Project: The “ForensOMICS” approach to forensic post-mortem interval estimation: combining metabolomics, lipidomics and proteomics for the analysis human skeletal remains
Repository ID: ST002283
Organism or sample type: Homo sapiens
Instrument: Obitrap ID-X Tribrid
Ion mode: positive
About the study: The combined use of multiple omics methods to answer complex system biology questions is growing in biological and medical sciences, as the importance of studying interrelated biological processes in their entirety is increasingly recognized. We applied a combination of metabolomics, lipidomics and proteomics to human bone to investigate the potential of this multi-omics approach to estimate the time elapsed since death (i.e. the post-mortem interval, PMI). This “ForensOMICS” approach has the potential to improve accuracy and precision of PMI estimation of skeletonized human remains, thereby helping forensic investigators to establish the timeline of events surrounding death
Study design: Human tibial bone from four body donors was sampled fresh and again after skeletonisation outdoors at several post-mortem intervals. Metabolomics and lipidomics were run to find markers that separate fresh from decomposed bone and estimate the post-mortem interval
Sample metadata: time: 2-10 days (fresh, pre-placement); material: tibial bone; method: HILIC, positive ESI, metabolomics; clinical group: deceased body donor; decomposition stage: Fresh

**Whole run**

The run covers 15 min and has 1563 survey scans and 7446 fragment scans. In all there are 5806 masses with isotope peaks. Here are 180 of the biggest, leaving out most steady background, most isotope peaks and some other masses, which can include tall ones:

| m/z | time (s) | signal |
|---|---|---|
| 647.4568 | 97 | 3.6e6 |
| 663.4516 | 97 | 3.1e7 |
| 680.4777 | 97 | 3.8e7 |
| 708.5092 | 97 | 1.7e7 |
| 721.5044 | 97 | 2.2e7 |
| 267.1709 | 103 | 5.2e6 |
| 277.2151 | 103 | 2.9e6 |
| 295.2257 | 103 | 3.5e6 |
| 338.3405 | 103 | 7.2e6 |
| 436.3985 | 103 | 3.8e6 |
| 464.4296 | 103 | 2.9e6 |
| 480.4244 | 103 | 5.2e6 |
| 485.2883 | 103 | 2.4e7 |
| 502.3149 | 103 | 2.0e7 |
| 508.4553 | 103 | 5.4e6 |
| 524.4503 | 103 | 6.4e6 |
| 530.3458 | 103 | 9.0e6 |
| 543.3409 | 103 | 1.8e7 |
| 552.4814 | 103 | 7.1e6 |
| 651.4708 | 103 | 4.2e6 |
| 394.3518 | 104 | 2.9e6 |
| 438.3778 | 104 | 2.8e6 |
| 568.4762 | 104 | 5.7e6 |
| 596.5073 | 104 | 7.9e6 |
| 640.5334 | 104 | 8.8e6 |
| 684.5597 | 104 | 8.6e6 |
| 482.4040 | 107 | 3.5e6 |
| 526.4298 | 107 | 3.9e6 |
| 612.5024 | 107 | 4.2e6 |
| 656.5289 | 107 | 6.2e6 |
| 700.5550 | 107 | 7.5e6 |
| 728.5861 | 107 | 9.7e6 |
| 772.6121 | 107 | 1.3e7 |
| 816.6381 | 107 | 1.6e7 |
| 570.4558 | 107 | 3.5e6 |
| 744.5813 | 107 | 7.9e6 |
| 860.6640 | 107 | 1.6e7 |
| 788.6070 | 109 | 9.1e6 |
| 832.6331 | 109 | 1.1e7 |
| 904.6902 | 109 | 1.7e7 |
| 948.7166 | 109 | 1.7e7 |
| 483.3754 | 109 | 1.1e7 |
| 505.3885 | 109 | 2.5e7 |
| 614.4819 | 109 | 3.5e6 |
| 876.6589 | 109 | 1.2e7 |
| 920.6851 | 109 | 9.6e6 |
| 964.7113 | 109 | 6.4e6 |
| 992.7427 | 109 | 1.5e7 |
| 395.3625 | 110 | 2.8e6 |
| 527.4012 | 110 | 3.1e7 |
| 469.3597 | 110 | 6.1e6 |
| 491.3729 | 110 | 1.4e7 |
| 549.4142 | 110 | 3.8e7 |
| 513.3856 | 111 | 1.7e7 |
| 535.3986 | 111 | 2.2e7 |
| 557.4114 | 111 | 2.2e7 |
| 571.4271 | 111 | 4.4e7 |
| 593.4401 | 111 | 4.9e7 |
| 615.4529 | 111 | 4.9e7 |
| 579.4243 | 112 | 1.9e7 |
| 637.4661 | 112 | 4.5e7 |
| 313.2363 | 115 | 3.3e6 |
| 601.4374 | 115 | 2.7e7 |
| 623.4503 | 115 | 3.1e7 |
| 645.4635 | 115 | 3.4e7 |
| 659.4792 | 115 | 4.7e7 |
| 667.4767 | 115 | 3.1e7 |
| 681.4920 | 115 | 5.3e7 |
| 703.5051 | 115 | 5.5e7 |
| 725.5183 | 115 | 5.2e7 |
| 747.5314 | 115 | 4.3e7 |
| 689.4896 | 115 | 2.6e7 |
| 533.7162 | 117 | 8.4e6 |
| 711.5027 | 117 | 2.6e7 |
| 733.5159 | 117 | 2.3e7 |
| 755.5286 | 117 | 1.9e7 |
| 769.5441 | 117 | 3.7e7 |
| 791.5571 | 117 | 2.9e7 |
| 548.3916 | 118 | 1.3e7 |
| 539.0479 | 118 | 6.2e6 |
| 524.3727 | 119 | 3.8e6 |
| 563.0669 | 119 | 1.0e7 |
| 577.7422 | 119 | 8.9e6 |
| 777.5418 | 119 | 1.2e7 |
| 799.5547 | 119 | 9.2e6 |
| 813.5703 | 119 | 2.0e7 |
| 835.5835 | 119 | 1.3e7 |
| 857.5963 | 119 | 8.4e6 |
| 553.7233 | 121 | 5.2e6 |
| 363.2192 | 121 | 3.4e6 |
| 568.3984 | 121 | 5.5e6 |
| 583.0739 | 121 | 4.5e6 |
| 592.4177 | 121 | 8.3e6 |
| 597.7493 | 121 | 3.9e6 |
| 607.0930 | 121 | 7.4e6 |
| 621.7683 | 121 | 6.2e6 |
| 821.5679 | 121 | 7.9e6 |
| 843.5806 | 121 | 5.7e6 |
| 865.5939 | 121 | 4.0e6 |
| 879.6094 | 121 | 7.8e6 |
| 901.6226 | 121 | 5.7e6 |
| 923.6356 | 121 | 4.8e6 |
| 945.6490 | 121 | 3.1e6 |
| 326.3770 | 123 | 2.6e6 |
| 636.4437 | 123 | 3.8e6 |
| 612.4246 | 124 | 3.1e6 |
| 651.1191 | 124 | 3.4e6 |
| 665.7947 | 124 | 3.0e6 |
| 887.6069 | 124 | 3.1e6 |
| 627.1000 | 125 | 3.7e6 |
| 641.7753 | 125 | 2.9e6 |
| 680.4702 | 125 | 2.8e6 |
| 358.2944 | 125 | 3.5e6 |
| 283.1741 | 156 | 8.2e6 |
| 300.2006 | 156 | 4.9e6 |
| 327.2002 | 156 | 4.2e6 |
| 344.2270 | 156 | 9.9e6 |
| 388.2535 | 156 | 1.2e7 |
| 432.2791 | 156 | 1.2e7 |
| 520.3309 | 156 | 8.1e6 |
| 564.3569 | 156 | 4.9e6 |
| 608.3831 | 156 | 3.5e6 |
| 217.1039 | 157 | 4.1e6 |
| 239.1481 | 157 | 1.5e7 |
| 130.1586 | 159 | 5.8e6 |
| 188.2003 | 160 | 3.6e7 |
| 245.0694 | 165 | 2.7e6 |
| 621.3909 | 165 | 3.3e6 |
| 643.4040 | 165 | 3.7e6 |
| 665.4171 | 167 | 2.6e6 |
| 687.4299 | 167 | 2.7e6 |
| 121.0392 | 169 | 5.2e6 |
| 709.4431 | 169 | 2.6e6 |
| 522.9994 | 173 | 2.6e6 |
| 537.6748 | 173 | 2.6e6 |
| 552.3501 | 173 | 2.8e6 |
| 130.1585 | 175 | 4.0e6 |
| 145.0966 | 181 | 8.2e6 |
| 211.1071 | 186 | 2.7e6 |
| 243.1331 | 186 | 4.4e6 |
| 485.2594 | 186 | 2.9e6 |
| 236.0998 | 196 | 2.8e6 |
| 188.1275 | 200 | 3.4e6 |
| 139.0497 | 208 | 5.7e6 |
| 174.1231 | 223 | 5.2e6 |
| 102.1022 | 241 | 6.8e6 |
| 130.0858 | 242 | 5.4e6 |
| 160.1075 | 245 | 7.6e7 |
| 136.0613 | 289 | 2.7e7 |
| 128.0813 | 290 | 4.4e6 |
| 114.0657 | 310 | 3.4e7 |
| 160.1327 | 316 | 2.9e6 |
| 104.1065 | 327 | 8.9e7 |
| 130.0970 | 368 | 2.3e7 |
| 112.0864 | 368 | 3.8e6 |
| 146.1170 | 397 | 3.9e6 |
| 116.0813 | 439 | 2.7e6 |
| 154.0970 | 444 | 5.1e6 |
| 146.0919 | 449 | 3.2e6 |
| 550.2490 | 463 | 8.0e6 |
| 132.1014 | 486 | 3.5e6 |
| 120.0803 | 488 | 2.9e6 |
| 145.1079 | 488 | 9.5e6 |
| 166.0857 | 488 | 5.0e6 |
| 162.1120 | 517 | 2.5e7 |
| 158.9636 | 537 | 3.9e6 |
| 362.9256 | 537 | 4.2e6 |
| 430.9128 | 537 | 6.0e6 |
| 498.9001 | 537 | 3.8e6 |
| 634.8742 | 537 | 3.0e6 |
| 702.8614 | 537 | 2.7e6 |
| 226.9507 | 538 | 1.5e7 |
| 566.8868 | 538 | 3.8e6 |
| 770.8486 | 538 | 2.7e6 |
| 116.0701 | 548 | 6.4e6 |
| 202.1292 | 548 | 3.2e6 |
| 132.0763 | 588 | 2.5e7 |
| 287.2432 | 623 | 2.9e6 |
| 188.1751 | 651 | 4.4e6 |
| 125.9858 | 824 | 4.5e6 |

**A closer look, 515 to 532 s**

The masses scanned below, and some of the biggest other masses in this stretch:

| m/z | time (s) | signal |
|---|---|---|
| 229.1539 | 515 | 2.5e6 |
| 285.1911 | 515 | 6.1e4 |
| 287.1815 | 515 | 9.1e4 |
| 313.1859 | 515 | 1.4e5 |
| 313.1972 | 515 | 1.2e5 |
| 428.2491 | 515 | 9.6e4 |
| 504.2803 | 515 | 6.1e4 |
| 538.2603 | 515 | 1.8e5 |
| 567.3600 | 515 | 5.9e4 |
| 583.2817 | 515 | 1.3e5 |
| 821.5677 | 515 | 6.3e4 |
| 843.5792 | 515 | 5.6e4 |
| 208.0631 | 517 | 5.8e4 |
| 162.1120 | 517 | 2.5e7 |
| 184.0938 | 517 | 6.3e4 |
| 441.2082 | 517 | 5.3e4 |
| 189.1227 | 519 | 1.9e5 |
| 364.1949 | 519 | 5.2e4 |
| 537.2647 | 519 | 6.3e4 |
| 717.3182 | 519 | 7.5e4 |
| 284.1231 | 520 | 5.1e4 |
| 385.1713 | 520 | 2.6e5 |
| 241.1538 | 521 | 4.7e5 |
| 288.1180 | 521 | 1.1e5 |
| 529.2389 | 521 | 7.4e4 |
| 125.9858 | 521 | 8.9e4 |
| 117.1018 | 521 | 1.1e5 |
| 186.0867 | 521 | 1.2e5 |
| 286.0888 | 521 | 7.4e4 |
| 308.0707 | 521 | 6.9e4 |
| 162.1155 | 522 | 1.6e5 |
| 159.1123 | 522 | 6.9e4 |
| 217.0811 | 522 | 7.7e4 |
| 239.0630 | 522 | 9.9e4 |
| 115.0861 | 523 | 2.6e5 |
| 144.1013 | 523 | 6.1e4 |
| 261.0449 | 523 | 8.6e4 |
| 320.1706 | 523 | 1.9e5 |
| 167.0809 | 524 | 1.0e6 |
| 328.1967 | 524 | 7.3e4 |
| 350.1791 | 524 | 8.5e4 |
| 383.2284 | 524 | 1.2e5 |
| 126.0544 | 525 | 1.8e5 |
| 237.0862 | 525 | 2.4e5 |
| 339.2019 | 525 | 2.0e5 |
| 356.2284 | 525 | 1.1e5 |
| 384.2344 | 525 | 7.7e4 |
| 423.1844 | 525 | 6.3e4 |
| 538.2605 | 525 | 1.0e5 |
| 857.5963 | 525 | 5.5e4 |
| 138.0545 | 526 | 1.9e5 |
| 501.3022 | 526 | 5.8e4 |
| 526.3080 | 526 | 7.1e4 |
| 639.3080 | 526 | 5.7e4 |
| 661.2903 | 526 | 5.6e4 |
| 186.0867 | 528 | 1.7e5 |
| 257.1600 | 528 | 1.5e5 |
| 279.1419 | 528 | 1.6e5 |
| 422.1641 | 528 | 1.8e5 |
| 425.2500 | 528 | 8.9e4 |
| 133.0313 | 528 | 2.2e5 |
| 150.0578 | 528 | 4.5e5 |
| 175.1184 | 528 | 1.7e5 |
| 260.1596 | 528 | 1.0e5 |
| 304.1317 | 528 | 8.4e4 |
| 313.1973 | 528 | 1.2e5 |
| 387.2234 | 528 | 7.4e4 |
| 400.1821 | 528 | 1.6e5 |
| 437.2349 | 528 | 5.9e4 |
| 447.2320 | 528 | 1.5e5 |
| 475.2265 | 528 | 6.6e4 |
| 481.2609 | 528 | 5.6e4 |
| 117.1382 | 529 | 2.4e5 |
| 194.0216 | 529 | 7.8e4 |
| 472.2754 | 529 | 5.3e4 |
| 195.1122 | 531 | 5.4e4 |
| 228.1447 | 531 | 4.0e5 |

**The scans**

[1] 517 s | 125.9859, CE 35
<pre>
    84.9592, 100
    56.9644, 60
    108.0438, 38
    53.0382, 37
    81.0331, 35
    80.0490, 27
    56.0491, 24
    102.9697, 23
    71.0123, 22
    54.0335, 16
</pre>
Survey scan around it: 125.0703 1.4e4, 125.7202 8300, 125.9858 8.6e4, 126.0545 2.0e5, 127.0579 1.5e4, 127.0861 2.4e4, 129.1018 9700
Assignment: Unassigned. The spectrum may be mixed.

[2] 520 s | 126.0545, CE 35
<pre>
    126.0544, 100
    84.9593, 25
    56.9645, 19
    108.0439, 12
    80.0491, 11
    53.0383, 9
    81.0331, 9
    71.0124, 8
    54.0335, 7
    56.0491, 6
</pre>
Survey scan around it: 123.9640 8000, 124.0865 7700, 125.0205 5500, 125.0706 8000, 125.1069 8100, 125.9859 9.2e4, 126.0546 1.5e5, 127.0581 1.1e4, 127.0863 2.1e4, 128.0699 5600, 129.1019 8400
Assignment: C6H8NO2+; most likely C6H7NO2 as [M+H]+. No structure assigned. Confidence 0.76.
Ranked candidates for C6H7NO2 [M+H]+: 2-methyl-4H-1,4-oxazepin-5-one, CC1=CNC(=O)C=CO1: 5%; 5-hydroxy-2-methyl-3H-pyridin-4-one, CC1=NC=C(O)C(=O)C1: 4%; 5-hydroxy-6-methyl-3H-pyridin-4-one, CC1=C(O)C(=O)CC=N1: 3%; none of these: 88%
Fragment ions: m/z 126.0544 C6H8NO2+ (precursor); m/z 108.0439 C6H6NO+ (H2O lost); m/z 81.0331 C5H5O+ (CH3NO lost); m/z 80.0491 C5H6N+ (CH2O2 lost); m/z 71.0124 C3H3O2+ (C3H5N lost); m/z 56.0491 C3H6N+ (C3H2O2 lost); m/z 54.0335 C3H4N+ (C3H4O2 lost); m/z 53.0383 C4H5+ (C2H3NO2 lost)

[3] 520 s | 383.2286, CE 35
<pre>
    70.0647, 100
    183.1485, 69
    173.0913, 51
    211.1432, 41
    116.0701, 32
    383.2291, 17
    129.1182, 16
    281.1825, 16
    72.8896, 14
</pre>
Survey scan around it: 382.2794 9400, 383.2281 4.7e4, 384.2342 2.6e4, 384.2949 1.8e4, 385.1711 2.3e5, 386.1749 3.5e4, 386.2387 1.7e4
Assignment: Not annotated.

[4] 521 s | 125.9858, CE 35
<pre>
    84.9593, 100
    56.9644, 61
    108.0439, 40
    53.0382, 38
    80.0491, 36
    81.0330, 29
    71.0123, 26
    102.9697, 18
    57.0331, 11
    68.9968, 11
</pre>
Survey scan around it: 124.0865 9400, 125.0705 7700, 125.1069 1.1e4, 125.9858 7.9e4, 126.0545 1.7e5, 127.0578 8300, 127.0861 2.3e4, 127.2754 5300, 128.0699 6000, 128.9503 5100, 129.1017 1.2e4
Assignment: Not annotated. The spectrum may be mixed.

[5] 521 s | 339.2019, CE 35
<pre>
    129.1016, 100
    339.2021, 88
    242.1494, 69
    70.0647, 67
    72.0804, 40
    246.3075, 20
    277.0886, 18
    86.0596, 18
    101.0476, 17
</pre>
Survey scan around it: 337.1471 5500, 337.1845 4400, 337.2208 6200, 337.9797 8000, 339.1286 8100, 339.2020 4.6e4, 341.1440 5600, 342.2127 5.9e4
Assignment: C16H27N4O4+; most likely C16H26N4O4 as [M+H]+. No structure assigned. Confidence 0.92. Class: Carboxylic acids and derivatives.
Fragment ions: m/z 339.2021 C16H27N4O4+ (precursor); m/z 242.1494 C11H20N3O3+ (C5H7NO lost); m/z 129.1016 C6H13N2O+; m/z 86.0596 C4H8NO+; m/z 72.0804 C4H10N+; m/z 70.0647 C4H8N+

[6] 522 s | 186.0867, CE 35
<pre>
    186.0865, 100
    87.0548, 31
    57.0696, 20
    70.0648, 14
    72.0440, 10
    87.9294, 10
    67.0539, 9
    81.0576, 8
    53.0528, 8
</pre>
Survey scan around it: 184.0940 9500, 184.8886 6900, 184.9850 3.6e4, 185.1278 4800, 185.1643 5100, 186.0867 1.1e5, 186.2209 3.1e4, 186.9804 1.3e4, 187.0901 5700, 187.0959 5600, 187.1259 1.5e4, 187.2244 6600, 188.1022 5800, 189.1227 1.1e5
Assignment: Ion formula probably C7H12N3O3+. Confidence 0.74.
Fragment ions: m/z 186.0865 C7H12N3O3+ (precursor); m/z 87.0548 C3H7N2O+ (C4H5NO2 lost); m/z 72.0440 C3H6NO+; m/z 70.0648 C4H8N+; m/z 67.0539 C5H7+; m/z 57.0696 C4H9+

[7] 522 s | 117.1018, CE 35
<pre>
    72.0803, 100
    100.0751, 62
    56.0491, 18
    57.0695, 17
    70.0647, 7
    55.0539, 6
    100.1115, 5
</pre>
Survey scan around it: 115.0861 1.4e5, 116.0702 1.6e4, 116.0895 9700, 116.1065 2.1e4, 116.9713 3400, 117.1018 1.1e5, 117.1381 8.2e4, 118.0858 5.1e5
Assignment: The ion is C5H13N2O+. Confidence 1.00.
Ranked candidates for C5H12N2O [M+H]+: N-(4-aminobutyl)formamide, NCCCCNC=O (in silico): 13%; none of these: 87%
Fragment ions: m/z 100.0751 C5H10NO+ (NH3 lost); m/z 72.0803 C4H10N+ (CH3NO lost); m/z 70.0647 C4H8N+ (CH5NO lost); m/z 57.0695 C4H9+ (CH4N2O lost); m/z 56.0491 C3H6N+ (C2H7NO lost); m/z 55.0539 C4H7+ (CH6N2O lost)

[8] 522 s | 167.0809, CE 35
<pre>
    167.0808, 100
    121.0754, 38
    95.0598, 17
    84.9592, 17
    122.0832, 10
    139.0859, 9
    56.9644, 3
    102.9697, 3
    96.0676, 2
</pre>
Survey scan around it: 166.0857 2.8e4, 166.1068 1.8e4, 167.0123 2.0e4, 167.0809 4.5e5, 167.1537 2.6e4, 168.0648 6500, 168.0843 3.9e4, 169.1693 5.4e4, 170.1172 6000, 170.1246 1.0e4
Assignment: Ion formula probably C8H11N2O2+. Confidence 0.84.
Ranked candidates for C8H10N2O2 [M+H]+: Cc1cnc2n1C(C(=O)O)CC2: 19%; Cc1cn2c(n1)CCC2C(=O)O: 16%; 5,6,7,8-tetrahydroimidazo[1,2-a]pyridine-5-carboxylic acid, O=C(O)C1CCCc2nccn21: 5%; none of these: 60%
Fragment ions: m/z 167.0808 C8H11N2O2+ (precursor); m/z 139.0859 C7H11N2O+ (CO lost); m/z 122.0832 C7H10N2+•; m/z 121.0754 C7H9N2+ (CH2O2 lost); m/z 95.0598 C5H7N2+ (C3H4O2 lost)

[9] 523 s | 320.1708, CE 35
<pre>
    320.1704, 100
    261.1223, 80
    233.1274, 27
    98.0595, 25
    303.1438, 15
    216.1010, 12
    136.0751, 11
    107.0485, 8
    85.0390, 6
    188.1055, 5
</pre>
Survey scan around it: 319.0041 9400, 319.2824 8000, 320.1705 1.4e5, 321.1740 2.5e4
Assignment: C15H22N5O3+; most likely C15H21N5O3 as [M+H]+. No structure assigned. Confidence 0.97.
Ranked candidates for C15H21N5O3 [M+H]+: N=C(N)NCCCC1NC(=O)C(Cc2ccc(O)cc2)NC1=O: 45%; none of these: 55%
Fragment ions: m/z 320.1704 C15H22N5O3+ (precursor); m/z 303.1438 C15H19N4O3+ (NH3 lost); m/z 261.1223 C14H17N2O3+ (CH5N3 lost); m/z 233.1274 C13H17N2O2+ (C2H5N3O lost); m/z 216.1010 C13H14NO2+; m/z 188.1055 C12H14NO+; m/z 136.0751 C8H10NO+; m/z 107.0485 C7H7O+; m/z 98.0595 C5H8NO+; m/z 85.0390 C3H5N2O+

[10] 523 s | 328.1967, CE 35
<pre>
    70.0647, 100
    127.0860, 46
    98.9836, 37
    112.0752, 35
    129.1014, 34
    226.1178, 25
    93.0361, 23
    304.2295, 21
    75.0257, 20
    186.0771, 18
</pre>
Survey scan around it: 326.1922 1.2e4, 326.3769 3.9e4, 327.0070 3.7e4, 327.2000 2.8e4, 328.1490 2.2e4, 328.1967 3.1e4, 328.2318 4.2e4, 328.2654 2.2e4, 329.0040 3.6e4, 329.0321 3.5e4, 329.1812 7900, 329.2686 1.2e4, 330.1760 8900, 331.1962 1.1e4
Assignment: Ion formula probably C14H26N5O4+. Confidence 0.53. The spectrum may be mixed.
Fragment ions: m/z 226.1178 C10H16N3O3+; m/z 186.0771 C11H10N2O+•; m/z 129.1014 C6H13N2O+; m/z 127.0860 C6H11N2O+; m/z 112.0752 C6H10NO+; m/z 70.0647 C4H8N+

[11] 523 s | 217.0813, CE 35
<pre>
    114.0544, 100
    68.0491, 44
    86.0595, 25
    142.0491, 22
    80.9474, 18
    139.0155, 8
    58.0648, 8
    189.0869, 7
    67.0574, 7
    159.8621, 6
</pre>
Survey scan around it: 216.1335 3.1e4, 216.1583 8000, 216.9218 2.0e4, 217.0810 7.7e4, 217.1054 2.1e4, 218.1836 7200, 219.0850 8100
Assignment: C8H13N2O5+; most likely C8H12N2O5 as [M+H]+. No structure assigned. Confidence 0.84. Class: Carboxylic acids and derivatives.
Fragment ions: m/z 189.0869 C7H13N2O4+ (CO lost); m/z 142.0491 C6H8NO3+ (C2H5NO2 lost); m/z 114.0544 C5H8NO2+; m/z 86.0595 C4H8NO+; m/z 68.0491 C4H6N+; m/z 58.0648 C3H8N+

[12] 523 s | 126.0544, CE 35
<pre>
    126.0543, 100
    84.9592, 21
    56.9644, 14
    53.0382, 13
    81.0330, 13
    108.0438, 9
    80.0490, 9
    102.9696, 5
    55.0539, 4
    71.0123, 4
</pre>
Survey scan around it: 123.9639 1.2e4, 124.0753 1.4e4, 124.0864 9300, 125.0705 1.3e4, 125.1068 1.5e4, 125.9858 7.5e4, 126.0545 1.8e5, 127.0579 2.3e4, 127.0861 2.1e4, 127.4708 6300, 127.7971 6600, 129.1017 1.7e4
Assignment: The ion is C6H8NO2+. Possibly formed in the source. Confidence 0.98.
Fragment ions: m/z 126.0543 C6H8NO2+ (precursor); m/z 108.0438 C6H6NO+ (H2O lost); m/z 81.0330 C5H5O+ (CH3NO lost); m/z 80.0490 C5H6N+ (CH2O2 lost); m/z 71.0123 C3H3O2+ (C3H5N lost); m/z 55.0539 C4H7+ (C2HNO2 lost); m/z 53.0382 C4H5+ (C2H3NO2 lost)

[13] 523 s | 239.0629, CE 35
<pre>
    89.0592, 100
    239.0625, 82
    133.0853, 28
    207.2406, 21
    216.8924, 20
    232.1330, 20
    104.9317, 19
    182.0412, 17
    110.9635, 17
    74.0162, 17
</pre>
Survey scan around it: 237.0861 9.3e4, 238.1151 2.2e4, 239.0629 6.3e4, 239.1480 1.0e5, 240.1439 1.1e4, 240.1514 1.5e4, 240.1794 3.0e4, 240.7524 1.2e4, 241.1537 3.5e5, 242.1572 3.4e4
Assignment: Comes out with scan 11, and together they fit one molecule, C8H12N2O5, as [M+H]+ there and [M+Na]+ here. The ion is then C8H12N2NaO5+.
Fragment ions: m/z 239.0625 C8H12N2NaO5+ (precursor); m/z 182.0412 C6H9NNaO4+ (C2H3NO lost); m/z 89.0592 C4H9O2+

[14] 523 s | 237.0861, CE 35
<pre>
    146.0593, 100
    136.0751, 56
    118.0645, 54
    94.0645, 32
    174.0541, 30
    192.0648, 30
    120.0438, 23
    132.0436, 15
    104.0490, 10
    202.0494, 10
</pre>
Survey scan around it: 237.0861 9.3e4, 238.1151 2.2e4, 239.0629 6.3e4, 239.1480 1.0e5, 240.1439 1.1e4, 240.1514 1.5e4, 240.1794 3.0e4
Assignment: Formylkynurenine, C11H12N2O4, [M+H]+, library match (level 2). SMILES NC(CC(=O)c1ccccc1NC=O)C(=O)O. Compound class: Organic oxygen compounds / Organooxygen compounds.
Fragment ions: m/z 202.0494 C11H8NO3+ (H2O + NH3 lost); m/z 192.0648 C10H10NO3+ (CH3NO lost); m/z 174.0541 C10H8NO2+ (CH5NO2 lost); m/z 146.0593 C9H8NO+ (C2H5NO3 lost); m/z 136.0751 C8H10NO+; m/z 132.0436 C8H6NO+; m/z 120.0438 C7H6NO+ (piece *c1ccccc1NC=O); m/z 118.0645 C8H8N+; m/z 104.0490 C7H6N+; m/z 94.0645 C6H8N+

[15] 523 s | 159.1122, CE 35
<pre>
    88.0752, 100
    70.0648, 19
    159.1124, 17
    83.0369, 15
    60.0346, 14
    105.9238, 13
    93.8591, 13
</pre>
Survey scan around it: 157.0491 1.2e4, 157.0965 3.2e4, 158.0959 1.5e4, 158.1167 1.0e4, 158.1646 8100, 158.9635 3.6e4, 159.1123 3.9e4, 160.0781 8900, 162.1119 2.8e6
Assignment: C7H15N2O2+; most likely C7H14N2O2 as [M+H]+. No structure assigned. Confidence 0.71.
Ranked candidates for C7H14N2O2 [M+H]+: 3-amino-1-morpholin-4-ylpropan-1-one, NCCC(=O)N1CCOCC1: 10%; 2-amino-N-methyl-N-(2-oxopropyl)propanamide, CC(=O)CN(C)C(=O)C(C)N: 4%; N-ethylmorpholine-4-carboxamide, CCNC(=O)N1CCOCC1: 3%; none of these: 83%
Fragment ions: m/z 159.1124 C7H15N2O2+ (precursor); m/z 88.0752 C4H10NO+ (C3H5NO lost); m/z 70.0648 C4H8N+ (C3H7NO2 lost)

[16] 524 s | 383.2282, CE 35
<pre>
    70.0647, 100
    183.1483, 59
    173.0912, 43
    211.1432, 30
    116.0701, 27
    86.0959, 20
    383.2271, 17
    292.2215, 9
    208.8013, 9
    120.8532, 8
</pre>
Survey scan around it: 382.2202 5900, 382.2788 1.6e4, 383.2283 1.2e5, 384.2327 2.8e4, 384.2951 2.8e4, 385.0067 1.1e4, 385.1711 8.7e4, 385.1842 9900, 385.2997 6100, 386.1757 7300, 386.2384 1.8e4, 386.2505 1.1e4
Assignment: C18H31N4O5+; most likely C18H30N4O5 as [M+H]+. No structure assigned. Confidence 0.96. Class: Polypeptides.
Ranked candidates for C18H30N4O5 [M+H]+: CCC(C)C(NC(=O)C1CCCN1)C(=O)NCC(=O)N1CCCC1C(=O)O (in silico): 7%; CC(C)CC(NC(=O)C1CCCN1)C(=O)NCC(=O)N1CCCC1C(=O)O (in silico): 6%; none of these: 87%
Fragment ions: m/z 383.2271 C18H31N4O5+ (precursor); m/z 211.1432 C11H19N2O2+; m/z 183.1483 C10H19N2O+; m/z 173.0912 C7H13N2O3+; m/z 116.0701 C5H10NO2+; m/z 86.0959 C5H12N+; m/z 70.0647 C4H8N+

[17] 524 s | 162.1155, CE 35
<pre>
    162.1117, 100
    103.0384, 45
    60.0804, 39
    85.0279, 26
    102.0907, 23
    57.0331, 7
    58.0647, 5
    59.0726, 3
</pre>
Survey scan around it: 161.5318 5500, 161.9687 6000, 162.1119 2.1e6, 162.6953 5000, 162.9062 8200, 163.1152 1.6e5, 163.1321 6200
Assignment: No confident match or formula. The spectrum may be mixed.

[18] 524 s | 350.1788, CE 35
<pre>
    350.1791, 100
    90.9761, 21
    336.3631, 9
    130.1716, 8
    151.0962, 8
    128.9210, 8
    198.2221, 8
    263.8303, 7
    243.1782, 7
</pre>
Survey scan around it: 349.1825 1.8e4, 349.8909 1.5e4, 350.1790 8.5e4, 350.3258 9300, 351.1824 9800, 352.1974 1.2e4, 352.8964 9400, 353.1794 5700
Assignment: Ion formula probably C14H25N5NaO4+. This ion alone may not settle the call.

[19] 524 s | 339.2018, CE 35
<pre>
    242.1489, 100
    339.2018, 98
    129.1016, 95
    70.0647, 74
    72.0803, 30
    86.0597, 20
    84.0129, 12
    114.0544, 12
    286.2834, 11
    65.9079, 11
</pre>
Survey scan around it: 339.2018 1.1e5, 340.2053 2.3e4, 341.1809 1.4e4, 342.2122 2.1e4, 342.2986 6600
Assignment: C16H27N4O4+; most likely C16H26N4O4 as [M+H]+. No structure assigned. Confidence 0.92. Class: Carboxylic acids and derivatives.
Fragment ions: m/z 339.2018 C16H27N4O4+ (precursor); m/z 242.1489 C11H20N3O3+ (C5H7NO lost); m/z 129.1016 C6H13N2O+; m/z 114.0544 C5H8NO2+; m/z 86.0597 C4H8NO+; m/z 72.0803 C4H10N+; m/z 70.0647 C4H8N+

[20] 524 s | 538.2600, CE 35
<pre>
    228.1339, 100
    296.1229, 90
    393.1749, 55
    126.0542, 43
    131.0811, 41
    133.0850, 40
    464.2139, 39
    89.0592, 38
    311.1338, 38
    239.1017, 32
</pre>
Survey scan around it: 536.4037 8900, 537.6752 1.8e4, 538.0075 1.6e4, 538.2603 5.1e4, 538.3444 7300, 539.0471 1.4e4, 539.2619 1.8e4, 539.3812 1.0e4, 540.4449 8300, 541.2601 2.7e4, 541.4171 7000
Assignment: Unknown.

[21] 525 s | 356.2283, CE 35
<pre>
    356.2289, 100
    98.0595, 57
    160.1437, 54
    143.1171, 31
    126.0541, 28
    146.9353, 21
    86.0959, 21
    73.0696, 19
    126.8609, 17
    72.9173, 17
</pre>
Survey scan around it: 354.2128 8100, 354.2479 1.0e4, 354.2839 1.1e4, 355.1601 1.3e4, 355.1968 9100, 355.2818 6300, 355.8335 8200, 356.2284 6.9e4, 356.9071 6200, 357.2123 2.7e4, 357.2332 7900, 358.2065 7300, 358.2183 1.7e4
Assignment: The ion is C16H30N5O4+. This ion alone may not settle the call. Confidence 0.92.
Fragment ions: m/z 356.2289 C16H30N5O4+ (precursor); m/z 160.1437 C7H18N3O+; m/z 143.1171 C7H15N2O+; m/z 126.0541 C6H8NO2+; m/z 98.0595 C5H8NO+; m/z 86.0959 C5H12N+

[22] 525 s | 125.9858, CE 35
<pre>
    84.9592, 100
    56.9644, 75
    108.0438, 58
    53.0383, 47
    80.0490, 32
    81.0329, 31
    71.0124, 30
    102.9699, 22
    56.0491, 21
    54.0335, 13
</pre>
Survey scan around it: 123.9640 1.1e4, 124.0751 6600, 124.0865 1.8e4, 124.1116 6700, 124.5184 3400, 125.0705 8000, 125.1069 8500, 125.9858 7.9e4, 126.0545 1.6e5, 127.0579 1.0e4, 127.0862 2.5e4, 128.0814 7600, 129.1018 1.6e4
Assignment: No annotation. The spectrum may be mixed.

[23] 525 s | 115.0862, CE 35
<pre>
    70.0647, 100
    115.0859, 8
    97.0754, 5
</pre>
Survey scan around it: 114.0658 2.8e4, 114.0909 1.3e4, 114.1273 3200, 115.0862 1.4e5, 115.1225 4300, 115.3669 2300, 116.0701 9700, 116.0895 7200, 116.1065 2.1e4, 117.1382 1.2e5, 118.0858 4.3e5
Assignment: The ion is C5H11N2O+. Confidence 1.00. Class: Carboxylic acids and derivatives.
Fragment ions: m/z 115.0859 C5H11N2O+ (precursor); m/z 97.0754 C5H9N2+ (H2O lost); m/z 70.0647 C4H8N+ (CH3NO lost)

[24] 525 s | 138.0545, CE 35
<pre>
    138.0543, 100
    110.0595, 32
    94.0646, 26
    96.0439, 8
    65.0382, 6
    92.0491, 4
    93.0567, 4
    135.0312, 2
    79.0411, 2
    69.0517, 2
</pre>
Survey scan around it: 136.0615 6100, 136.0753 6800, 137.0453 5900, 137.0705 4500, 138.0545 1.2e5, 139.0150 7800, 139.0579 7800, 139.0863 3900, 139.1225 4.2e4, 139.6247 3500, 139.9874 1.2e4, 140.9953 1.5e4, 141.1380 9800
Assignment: The ion is C7H8NO2+. Confidence 1.00.
Fragment ions: m/z 138.0543 C7H8NO2+ (precursor); m/z 110.0595 C6H8NO+ (CO lost); m/z 96.0439 C5H6NO+ (C2H2O lost); m/z 94.0646 C6H8N+ (CO2 lost); m/z 93.0567 C6H7N+•; m/z 92.0491 C6H6N+ (CH2O2 lost); m/z 65.0382 C5H5+ (C2H3NO2 lost)

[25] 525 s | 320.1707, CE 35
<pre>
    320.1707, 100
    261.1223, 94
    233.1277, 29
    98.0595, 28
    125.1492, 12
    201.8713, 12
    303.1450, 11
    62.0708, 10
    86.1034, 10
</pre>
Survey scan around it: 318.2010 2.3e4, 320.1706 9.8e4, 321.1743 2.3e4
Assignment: C15H22N5O3+; most likely C15H21N5O3 as [M+H]+. No structure assigned. Confidence 0.96.
Ranked candidates for C15H21N5O3 [M+H]+: N=C(N)NCCCC1NC(=O)C(Cc2ccc(O)cc2)NC1=O: 45%; none of these: 55%
Fragment ions: m/z 320.1707 C15H22N5O3+ (precursor); m/z 261.1223 C14H17N2O3+ (CH5N3 lost); m/z 233.1277 C13H17N2O2+ (C2H5N3O lost); m/z 98.0595 C5H8NO+

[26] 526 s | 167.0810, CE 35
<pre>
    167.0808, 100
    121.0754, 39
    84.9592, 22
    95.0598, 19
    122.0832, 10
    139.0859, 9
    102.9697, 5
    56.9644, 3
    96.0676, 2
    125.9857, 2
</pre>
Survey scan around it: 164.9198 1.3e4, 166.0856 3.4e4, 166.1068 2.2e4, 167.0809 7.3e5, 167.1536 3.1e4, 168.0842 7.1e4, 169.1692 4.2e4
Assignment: Ion formula probably C8H11N2O2+. Confidence 0.84.
Ranked candidates for C8H10N2O2 [M+H]+: Cc1cnc2n1C(C(=O)O)CC2: 19%; Cc1cn2c(n1)CCC2C(=O)O: 16%; 5,6,7,8-tetrahydroimidazo[1,2-a]pyridine-5-carboxylic acid, O=C(O)C1CCCc2nccn21: 5%; none of these: 60%
Fragment ions: m/z 167.0808 C8H11N2O2+ (precursor); m/z 139.0859 C7H11N2O+ (CO lost); m/z 122.0832 C7H10N2+•; m/z 121.0754 C7H9N2+ (CH2O2 lost); m/z 95.0598 C5H7N2+ (C3H4O2 lost)

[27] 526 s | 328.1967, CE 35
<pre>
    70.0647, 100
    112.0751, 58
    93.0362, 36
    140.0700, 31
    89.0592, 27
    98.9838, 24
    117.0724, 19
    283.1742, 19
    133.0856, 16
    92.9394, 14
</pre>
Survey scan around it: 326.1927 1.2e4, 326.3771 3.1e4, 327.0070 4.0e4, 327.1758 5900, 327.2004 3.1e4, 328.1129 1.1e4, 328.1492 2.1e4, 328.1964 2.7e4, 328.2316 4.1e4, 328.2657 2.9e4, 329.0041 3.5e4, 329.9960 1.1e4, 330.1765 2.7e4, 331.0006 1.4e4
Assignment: C14H26N5O4+; most likely C14H25N5O4 as [M+H]+. No structure assigned. A better scan would help confirm this. Confidence 0.83. The spectrum may be mixed.
Ranked candidates for C14H25N5O4 [M+H]+: NCCCCC(NC(=O)C1CCCN1C=O)C(=O)NCC(N)=O (in silico): 17%; none of these: 83%
Fragment ions: m/z 283.1742 C13H23N4O3+ (CH3NO lost); m/z 140.0700 C7H10NO2+; m/z 112.0751 C6H10NO+; m/z 70.0647 C4H8N+

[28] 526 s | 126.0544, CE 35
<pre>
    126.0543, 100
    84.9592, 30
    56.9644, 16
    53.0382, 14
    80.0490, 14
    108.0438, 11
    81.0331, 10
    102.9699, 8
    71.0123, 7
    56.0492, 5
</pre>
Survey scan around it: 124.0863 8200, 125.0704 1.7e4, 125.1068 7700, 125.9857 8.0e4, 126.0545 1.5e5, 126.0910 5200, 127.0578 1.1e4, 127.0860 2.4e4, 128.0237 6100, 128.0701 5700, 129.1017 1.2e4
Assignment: The ion is C6H8NO2+. Possibly formed in the source. Confidence 0.98.
Fragment ions: m/z 126.0543 C6H8NO2+ (precursor); m/z 108.0438 C6H6NO+ (H2O lost); m/z 81.0331 C5H5O+ (CH3NO lost); m/z 80.0490 C5H6N+ (CH2O2 lost); m/z 71.0123 C3H3O2+ (C3H5N lost); m/z 56.0492 C3H6N+ (C3H2O2 lost); m/z 53.0382 C4H5+ (C2H3NO2 lost)

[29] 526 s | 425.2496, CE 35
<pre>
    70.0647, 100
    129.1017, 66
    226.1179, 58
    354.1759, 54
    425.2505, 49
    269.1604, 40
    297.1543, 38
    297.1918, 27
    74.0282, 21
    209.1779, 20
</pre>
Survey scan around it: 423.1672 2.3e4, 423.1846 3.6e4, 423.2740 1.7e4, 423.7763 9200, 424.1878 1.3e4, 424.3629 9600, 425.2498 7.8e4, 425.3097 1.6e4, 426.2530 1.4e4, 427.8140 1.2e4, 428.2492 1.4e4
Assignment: C19H33N6O5+; most likely C19H32N6O5 as [M+H]+. No structure assigned. A better scan would help confirm this. Confidence 0.88.
Fragment ions: m/z 425.2505 C19H33N6O5+ (precursor); m/z 354.1759 C15H24N5O5+ (C4H9N lost); m/z 297.1918 C16H27NO4+•; m/z 297.1543 C13H21N4O4+; m/z 226.1179 C10H16N3O3+; m/z 129.1017 C6H13N2O+; m/z 70.0647 C4H8N+

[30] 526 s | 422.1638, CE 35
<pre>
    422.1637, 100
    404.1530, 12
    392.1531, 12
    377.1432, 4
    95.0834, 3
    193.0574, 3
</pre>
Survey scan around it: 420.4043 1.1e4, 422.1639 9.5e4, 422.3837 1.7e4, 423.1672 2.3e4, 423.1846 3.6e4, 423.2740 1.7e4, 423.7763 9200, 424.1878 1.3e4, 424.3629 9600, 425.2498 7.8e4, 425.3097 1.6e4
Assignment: Formula only (level 4): ion C17H28NO11+; adduct uncertain.
Fragment ions: m/z 422.1637 C17H28NO11+ (precursor); m/z 404.1530 C17H26NO10+ (H2O lost); m/z 392.1531 C16H26NO10+ (CH2O lost); m/z 377.1432 C16H25O10+ (CH3NO lost)

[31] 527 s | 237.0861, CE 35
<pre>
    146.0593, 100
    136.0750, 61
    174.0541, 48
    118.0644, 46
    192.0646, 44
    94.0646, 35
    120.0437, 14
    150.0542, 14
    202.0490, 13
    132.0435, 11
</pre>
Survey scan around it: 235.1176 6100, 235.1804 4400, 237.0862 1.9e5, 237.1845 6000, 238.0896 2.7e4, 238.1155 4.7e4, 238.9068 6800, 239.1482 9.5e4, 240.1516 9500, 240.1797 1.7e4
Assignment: Putatively Formylkynurenine (C11H12N2O4, [M+H]+): NC(CC(=O)c1ccccc1NC=O)C(=O)O. (Organic oxygen compounds / Organooxygen compounds).
Fragment ions: m/z 202.0490 C11H8NO3+ (H2O + NH3 lost); m/z 192.0646 C10H10NO3+ (CH3NO lost); m/z 174.0541 C10H8NO2+ (CH5NO2 lost); m/z 150.0542 C8H8NO2+ (piece *C(=O)c1ccccc1NC=O); m/z 146.0593 C9H8NO+ (C2H5NO3 lost); m/z 136.0750 C8H10NO+; m/z 132.0435 C8H6NO+; m/z 120.0437 C7H6NO+ (piece *c1ccccc1NC=O); m/z 118.0644 C8H8N+; m/z 94.0646 C6H8N+

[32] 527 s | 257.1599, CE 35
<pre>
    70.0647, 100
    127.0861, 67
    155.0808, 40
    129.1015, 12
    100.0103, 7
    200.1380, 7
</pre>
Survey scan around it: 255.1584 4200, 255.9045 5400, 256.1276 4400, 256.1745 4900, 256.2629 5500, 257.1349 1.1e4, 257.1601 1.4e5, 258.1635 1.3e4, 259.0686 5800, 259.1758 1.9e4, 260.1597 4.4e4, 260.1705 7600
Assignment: C11H21N4O3+; most likely C11H20N4O3 as [M+H]+. No structure assigned. Confidence 0.99.
Ranked candidates for C11H20N4O3 [M+H]+: CNC(=O)C(C)NC(=O)C1CCCN1C(=O)CN (in silico): 10%; none of these: 90%
Fragment ions: m/z 200.1380 C9H18N3O2+ (C2H3NO lost); m/z 155.0808 C7H11N2O2+; m/z 129.1015 C6H13N2O+; m/z 127.0861 C6H11N2O+; m/z 70.0647 C4H8N+

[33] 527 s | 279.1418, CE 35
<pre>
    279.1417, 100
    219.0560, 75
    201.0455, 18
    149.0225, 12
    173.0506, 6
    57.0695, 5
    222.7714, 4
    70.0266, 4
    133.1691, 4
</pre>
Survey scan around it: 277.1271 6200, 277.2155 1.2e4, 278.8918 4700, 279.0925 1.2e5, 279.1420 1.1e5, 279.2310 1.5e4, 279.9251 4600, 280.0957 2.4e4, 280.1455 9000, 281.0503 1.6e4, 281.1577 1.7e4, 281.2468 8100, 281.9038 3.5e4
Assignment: Comes out with scan 32, and the two masses fit one molecule, C11H20N4O3, as [M+H]+ there and [M+Na]+ here. The ion is then C11H20N4NaO3+.

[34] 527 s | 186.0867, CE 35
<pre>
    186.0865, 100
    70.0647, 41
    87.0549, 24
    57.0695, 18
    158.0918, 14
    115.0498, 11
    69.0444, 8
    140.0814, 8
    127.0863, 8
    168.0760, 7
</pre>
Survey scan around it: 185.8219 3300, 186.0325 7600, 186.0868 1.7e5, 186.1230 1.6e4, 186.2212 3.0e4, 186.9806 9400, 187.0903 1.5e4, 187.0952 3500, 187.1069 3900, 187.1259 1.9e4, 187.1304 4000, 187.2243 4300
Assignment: The ion is C7H12N3O3+. Confidence 0.97.
Fragment ions: m/z 186.0865 C7H12N3O3+ (precursor); m/z 168.0760 C7H10N3O2+ (H2O lost); m/z 158.0918 C6H12N3O2+ (CO lost); m/z 140.0814 C6H10N3O+ (CH2O2 lost); m/z 127.0863 C6H11N2O+ (CHNO2 lost); m/z 115.0498 C4H7N2O2+ (C3H5NO lost); m/z 87.0549 C3H7N2O+ (C4H5NO2 lost); m/z 70.0647 C4H8N+; m/z 69.0444 C3H5N2+; m/z 57.0695 C4H9+

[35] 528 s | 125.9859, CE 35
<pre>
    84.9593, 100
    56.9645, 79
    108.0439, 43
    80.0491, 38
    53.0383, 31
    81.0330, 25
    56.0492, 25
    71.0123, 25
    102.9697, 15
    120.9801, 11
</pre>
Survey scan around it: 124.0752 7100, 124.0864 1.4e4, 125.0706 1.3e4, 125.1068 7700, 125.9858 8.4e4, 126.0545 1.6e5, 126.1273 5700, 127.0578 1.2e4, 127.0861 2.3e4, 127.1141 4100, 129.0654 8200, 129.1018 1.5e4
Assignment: Not annotated. The spectrum may be mixed.

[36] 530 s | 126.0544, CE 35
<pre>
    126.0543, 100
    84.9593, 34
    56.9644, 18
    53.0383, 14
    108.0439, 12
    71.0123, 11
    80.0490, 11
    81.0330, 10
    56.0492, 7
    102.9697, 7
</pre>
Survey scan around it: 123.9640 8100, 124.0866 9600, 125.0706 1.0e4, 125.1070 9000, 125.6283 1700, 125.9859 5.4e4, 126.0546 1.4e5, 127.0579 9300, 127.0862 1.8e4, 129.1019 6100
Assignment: The ion is C6H8NO2+. Possibly formed in the source. Confidence 0.98.
Fragment ions: m/z 126.0543 C6H8NO2+ (precursor); m/z 108.0439 C6H6NO+ (H2O lost); m/z 81.0330 C5H5O+ (CH3NO lost); m/z 80.0490 C5H6N+ (CH2O2 lost); m/z 71.0123 C3H3O2+ (C3H5N lost); m/z 56.0492 C3H6N+ (C3H2O2 lost); m/z 53.0383 C4H5+ (C2H3NO2 lost)

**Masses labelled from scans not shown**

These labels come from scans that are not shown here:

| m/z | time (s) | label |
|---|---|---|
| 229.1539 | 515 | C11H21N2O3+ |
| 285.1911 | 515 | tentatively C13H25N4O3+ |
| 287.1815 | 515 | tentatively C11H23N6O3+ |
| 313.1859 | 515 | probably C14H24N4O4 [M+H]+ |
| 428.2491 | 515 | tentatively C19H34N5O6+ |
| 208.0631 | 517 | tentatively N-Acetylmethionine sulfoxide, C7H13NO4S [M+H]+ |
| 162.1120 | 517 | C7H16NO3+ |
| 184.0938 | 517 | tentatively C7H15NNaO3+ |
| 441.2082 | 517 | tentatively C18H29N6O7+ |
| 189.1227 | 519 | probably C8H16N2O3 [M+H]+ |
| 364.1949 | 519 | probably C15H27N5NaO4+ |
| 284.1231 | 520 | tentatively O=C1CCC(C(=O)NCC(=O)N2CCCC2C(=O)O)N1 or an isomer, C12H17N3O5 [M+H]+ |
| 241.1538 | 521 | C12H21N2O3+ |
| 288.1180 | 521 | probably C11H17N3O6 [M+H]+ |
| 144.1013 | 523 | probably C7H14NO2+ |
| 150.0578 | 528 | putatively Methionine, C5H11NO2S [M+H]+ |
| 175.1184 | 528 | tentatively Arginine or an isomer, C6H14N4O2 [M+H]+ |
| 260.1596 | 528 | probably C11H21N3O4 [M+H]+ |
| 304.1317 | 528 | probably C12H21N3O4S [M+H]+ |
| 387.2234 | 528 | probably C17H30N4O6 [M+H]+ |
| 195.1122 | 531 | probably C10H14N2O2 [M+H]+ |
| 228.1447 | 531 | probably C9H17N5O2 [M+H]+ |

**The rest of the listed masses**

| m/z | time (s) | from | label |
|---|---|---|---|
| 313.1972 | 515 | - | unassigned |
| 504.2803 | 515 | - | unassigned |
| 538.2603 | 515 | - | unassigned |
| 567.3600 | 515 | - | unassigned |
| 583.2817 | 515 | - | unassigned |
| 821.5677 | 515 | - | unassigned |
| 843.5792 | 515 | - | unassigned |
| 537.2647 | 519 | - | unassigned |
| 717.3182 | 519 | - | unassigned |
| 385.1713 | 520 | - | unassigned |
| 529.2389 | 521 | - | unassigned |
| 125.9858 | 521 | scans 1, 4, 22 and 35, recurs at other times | unassigned (perhaps background, or a peak's tail) |
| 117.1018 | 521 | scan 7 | C5H13N2O+ |
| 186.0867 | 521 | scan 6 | tentatively C7H12N3O3+ |
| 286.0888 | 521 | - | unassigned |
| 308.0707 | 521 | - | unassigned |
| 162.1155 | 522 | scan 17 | unassigned |
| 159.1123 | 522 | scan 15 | probably C7H14N2O2 [M+H]+ |
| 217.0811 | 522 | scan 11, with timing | probably [M+H]+ of the molecule that gives 239.0630 (C8H12N2O5) |
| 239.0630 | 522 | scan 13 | probably C8H12N2O5 [M+Na]+ (the spectrum may be mixed) |
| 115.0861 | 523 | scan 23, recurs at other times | C5H11N2O+ (perhaps background, or a peak's tail) |
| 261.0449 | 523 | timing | probably [M+2Na-H]+ of the molecule that gives 239.0630 (C8H12N2O5) |
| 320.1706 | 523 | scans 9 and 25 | probably C15H21N5O3 [M+H]+ |
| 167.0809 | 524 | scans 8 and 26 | tentatively C8H11N2O2+ |
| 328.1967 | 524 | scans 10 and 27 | probably C14H25N5O4 [M+H]+ (the spectrum may be mixed) |
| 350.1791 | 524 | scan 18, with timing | probably [M+Na]+ of the molecule that gives 328.1967 (C14H25N5O4) |
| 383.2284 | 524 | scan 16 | probably C18H30N4O5 [M+H]+ |
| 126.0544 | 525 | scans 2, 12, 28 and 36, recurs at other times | probably C6H7NO2 [M+H]+ (perhaps background, or a peak's tail) |
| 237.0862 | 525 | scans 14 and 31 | putatively Formylkynurenine, C11H12N2O4 [M+H]+ |
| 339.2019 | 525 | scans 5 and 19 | probably C16H26N4O4 [M+H]+ |
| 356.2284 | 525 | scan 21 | probably C16H30N5O4+ |
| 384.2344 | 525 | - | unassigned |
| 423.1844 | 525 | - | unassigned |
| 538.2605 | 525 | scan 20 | unassigned |
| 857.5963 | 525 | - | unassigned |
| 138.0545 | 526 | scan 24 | C7H8NO2+ |
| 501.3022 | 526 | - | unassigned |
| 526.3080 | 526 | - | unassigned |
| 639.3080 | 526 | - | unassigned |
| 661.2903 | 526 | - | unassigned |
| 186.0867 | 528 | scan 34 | C7H12N3O3+ |
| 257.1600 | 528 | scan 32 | probably C11H20N4O3 [M+H]+ |
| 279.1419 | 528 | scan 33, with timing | probably [M+Na]+ of the molecule that gives 257.1600 (C11H20N4O3) |
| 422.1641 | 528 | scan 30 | C17H28NO11+ |
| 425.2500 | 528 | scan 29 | probably C19H32N6O5 [M+H]+ |
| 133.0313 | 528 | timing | probably [M+H-NH3]+ of the molecule that gives 150.0578 (putatively Methionine) |
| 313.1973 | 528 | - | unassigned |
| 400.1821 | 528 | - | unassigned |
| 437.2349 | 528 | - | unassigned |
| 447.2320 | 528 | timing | probably [M+Na]+ of the molecule that gives 425.2500 (C19H32N6O5) |
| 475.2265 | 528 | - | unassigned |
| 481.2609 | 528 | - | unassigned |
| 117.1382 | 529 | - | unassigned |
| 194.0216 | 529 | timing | probably [M+2Na-H]+ of the molecule that gives 150.0578 (putatively Methionine) |
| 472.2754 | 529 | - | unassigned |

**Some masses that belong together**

- At 522 s, 3 masses probably come from one molecule, C8H12N2O5: 239.0630 [M+Na]+, 217.0811 [M+H]+ and 261.0449 [M+2Na-H]+.
- At 524 s, 2 masses probably come from one molecule, C14H25N5O4: 328.1967 [M+H]+ and 350.1791 [M+Na]+.
- At 528 s, 2 masses probably come from one molecule, C11H20N4O3: 257.1600 [M+H]+ and 279.1419 [M+Na]+.
- At 528 s, 2 masses probably come from one molecule, C19H32N6O5: 425.2500 [M+H]+ and 447.2320 [M+Na]+.
- At 528 s, 3 masses probably come from one molecule, putatively Methionine (C5H11NO2S): 150.0578 [M+H]+, 194.0216 [M+2Na-H]+ and 133.0313 [M+H-NH3]+.